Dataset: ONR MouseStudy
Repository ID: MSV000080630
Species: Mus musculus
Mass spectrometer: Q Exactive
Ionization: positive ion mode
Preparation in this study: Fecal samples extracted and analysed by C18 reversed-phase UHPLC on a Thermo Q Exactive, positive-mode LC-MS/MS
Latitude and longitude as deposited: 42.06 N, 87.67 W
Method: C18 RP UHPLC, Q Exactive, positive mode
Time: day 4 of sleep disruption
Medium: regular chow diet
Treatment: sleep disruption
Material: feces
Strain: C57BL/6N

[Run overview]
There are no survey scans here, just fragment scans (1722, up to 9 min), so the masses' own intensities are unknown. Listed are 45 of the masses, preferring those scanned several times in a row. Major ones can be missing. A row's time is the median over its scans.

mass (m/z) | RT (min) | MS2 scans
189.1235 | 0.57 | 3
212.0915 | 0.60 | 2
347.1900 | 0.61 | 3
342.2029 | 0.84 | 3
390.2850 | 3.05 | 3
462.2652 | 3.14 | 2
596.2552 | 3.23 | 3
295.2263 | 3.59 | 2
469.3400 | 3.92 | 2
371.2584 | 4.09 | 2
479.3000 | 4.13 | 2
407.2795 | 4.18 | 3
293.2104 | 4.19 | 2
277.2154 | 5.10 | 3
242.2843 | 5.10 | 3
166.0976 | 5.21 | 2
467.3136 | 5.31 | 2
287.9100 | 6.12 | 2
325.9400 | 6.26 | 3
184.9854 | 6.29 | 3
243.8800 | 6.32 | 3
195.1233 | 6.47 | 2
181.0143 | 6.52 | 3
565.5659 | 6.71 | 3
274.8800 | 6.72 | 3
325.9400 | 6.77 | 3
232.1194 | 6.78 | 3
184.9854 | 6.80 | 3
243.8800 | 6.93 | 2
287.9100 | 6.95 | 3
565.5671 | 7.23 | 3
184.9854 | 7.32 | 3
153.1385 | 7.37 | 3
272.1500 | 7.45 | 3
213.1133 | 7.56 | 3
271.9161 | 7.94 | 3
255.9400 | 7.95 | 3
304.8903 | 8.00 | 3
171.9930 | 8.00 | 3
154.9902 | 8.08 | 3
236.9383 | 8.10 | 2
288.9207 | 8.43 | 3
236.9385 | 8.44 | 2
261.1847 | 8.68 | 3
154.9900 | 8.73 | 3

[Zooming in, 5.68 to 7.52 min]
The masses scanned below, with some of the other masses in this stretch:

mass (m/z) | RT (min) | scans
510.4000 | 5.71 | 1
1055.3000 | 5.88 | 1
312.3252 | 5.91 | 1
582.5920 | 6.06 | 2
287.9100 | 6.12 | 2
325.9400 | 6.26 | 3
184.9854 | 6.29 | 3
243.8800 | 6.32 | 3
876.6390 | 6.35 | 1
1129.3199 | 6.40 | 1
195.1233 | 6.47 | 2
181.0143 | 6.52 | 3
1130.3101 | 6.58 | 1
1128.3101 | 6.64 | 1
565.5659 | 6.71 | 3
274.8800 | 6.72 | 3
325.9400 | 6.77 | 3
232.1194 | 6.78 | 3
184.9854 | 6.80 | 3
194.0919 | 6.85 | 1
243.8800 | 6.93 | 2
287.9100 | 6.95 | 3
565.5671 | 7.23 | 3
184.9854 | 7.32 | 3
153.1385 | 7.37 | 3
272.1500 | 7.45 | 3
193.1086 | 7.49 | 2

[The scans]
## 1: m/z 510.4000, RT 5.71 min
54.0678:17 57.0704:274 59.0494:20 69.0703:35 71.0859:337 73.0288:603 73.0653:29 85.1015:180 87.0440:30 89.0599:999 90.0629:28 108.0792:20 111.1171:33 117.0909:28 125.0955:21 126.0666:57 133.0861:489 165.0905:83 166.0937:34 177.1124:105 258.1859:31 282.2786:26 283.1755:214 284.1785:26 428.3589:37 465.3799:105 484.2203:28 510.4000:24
Likely formula C26H52O8 ([M+NH4]+, ion C26H56NO8+). Likely class: Carboxylic acids and derivatives.
Peak formulas, by exact mass:
- 57.0704 C4H9+
- 71.0859 C5H11+
- 73.0288 C3H5O2+
- 85.1015 C6H13+
- 89.0599 C4H9O2+
- 133.0861 C6H13O3+
- 165.0905 C10H13O2+
- 177.1124 C8H17O4+
- 283.1755 C12H27O7+
- 465.3799 C25H53O7+ (loss of CH3NO)
- 510.4000 C26H56NO8+ precursor
Possible structures for C26H52O8 [M+NH4]+ (probability):
- CCCCCCCCCCCCCOCCOCCOCCOCCOCCOCCOC=O (in silico), p=5%
- CCCCCCCCCCCCCC(=O)OCCOCCOCCOCCOCCOCCO, p=5%
- none of these, p=90%

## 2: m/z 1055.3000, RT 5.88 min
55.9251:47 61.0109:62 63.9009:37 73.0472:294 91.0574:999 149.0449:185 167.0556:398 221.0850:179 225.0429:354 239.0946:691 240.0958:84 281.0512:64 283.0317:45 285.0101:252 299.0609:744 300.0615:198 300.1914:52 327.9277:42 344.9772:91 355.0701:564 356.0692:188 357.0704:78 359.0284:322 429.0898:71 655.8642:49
Reads as siloxane background ion.

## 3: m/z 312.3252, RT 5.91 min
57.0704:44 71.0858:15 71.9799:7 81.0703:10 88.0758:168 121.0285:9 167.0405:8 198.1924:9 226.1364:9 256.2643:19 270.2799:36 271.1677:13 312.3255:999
Likely formula C20H41NO ([M+H]+, ion C20H42NO+).
Peak formulas, by exact mass:
- 57.0704 C4H9+
- 71.0858 C5H11+
- 81.0703 C6H9+
- 88.0758 C4H10NO+
- 256.2643 C16H34NO+ (loss of C4H8)
- 270.2799 C17H36NO+ (loss of C3H6)
- 312.3255 C20H42NO+ precursor
Possible structures for C20H41NO [M+H]+ (probability):
- N-hexadecylbutanamide, CCCCCCCCCCCCCCCCNC(=O)CCC, p=35%
- N-hexadecyl-2-methylpropanamide, CCCCCCCCCCCCCCCCNC(=O)C(C)C, p=4%
- none of these, p=61%

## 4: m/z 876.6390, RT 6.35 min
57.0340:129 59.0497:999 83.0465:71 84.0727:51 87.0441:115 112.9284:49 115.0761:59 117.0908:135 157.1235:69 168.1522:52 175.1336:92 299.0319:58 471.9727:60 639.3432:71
Small ions: 157.1235 C9H17O2+, 115.0761 C6H11O2+, 87.0441 C4H7O2+, 59.0497 C3H7O+, 57.0340 C3H5O+. No formula scored well. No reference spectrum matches.

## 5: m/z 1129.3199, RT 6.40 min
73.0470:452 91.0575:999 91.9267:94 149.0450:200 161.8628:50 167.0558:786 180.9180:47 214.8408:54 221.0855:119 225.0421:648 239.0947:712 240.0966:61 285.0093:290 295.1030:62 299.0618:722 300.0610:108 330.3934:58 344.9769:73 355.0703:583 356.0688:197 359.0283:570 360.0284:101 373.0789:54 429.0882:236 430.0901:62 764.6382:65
Reads as siloxane background ion.

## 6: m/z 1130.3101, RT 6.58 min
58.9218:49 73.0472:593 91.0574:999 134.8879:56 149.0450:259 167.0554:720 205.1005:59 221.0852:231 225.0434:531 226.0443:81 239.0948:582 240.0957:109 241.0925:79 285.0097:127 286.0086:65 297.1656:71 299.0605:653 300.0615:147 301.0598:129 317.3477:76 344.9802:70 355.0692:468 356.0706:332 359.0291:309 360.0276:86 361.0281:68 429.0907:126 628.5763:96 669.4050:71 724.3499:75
Reads as siloxane background ion.

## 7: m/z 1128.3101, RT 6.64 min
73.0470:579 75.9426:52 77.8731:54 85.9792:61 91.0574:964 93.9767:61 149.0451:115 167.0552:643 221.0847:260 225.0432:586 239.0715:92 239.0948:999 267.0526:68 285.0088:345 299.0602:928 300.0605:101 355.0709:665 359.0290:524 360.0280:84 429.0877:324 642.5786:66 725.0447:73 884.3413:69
Reads as siloxane background ion.

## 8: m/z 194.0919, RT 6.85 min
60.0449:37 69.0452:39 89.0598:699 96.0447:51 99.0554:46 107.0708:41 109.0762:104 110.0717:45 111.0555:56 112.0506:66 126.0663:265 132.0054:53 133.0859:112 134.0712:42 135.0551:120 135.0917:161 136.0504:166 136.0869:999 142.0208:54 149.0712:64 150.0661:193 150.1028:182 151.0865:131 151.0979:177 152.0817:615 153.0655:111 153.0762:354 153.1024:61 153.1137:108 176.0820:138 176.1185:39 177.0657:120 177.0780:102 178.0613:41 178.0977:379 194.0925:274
Ion formula C9H12N3O2+; adduct and structure open.
Peak formulas, by exact mass:
- 96.0447 C5H6NO+ (loss of C4H6N2O)
- 99.0554 C4H7N2O+ (loss of C5H5NO)
- 109.0762 C6H9N2+ (loss of C3H3NO2)
- 110.0717 C5H8N3+ (loss of C4H4O2)
- 111.0555 C5H7N2O+ (loss of C4H5NO)
- 112.0506 C4H6N3O+ (loss of C5H6O)
- 126.0663 C5H8N3O+ (loss of C4H4O)
- 134.0712 C7H8N3+ (loss of C2H4O2)
- 135.0551 C7H7N2O+ (loss of C2H5NO)
- 135.0917 C8H11N2+ (loss of CHNO2)
- 136.0504 C6H6N3O+ (loss of C3H6O)
- 136.0869 C7H10N3+ (loss of C2H2O2)
- 149.0712 C8H9N2O+ (loss of CH3NO)
- 150.0661 C7H8N3O+ (loss of C2H4O)
- 150.1028 C8H12N3+ (loss of CO2)
- 151.0865 C8H11N2O+ (loss of HNCO)
- 152.0817 C7H10N3O+ (loss of C2H2O)
- 153.0655 C7H9N2O2+ (loss of C2H3N)
- 176.0820 C9H10N3O+ (loss of H2O)
- 177.0657 C9H9N2O2+ (loss of NH3)
- 178.0613 C8H8N3O2+ (loss of CH4)
- 194.0925 C9H12N3O2+ precursor

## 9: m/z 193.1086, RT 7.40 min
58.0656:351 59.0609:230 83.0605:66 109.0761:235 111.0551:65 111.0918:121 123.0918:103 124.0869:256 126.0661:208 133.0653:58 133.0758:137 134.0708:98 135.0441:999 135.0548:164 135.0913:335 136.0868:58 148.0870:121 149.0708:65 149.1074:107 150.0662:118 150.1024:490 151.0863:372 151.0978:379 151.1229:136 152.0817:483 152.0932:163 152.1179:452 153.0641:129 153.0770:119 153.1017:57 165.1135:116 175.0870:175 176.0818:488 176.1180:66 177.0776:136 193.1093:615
Ion formula probably C9H13N4O+. This ion alone may not settle the call.
Peak formulas, by exact mass:
- 58.0656 C3H8N+
- 59.0609 C2H7N2+
- 83.0605 C4H7N2+
- 109.0761 C6H9N2+ (loss of C3H4N2O)
- 111.0551 C5H7N2O+ (loss of C4H6N2)
- 111.0918 C6H11N2+ (loss of C3H2N2O)
- 123.0918 C7H11N2+ (loss of C2H2N2O)
- 124.0869 C6H10N3+ (loss of C3H3NO)
- 126.0661 C5H8N3O+ (loss of C4H5N)
- 133.0758 C8H9N2+ (loss of CH4N2O)
- 134.0708 C7H8N3+ (loss of C2H5NO)
- 135.0441 C6H5N3O+•
- 135.0548 C7H7N2O+ (loss of C2H6N2)
- 135.0913 C8H11N2+ (loss of CH2N2O)
- 136.0868 C7H10N3+ (loss of C2H3NO)
- 148.0870 C8H10N3+ (loss of CH3NO)
- 149.0708 C8H9N2O+ (loss of CH4N2)
- 150.0662 C7H8N3O+ (loss of C2H5N)
- 150.1024 C8H12N3+ (loss of HNCO)
- 151.0863 C8H11N2O+ (loss of CH2N2)
- 151.0978 C7H11N4+ (loss of C2H2O)
- 152.0817 C7H10N3O+ (loss of C2H3N)
- 153.0770 C6H9N4O+ (loss of C3H4)
- 153.1017 C8H13N2O+ (loss of CN2)
- 165.1135 C8H13N4+ (loss of CO)
- 176.0818 C9H10N3O+ (loss of NH3)
- 177.0776 C8H9N4O+ (loss of CH4)
- 193.1093 C9H13N4O+ precursor

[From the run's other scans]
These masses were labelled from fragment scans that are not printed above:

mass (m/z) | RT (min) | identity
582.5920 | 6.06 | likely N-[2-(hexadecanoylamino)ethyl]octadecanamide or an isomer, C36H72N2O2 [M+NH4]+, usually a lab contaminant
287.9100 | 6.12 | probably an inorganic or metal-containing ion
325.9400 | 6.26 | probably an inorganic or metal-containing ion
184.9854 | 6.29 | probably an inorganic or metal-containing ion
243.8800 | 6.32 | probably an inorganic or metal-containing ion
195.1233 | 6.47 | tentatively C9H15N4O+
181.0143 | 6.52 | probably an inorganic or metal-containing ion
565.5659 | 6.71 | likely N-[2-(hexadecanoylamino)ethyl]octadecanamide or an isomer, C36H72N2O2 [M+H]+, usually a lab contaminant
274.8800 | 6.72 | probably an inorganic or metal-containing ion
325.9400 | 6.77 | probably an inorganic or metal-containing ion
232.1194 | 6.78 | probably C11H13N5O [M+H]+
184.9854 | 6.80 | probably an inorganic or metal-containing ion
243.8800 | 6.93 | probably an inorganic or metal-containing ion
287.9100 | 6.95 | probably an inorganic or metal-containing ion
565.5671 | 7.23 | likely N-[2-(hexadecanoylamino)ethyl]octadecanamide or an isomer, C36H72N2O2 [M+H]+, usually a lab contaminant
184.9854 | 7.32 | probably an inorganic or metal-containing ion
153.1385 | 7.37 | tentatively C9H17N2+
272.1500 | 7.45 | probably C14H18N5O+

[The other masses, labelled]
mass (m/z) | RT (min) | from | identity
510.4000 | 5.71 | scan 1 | probably C26H52O8 [M+NH4]+, in a PEG-type series, so probably a contaminant
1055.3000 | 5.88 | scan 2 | probably a siloxane background ion
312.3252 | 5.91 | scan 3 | probably C20H41NO [M+H]+
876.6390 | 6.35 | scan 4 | unlabelled
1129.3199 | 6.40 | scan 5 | probably a siloxane background ion
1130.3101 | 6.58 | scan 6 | probably a siloxane background ion
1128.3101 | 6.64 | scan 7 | probably a siloxane background ion
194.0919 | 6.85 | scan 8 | C9H12N3O2+
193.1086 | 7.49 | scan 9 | tentatively C9H13N4O+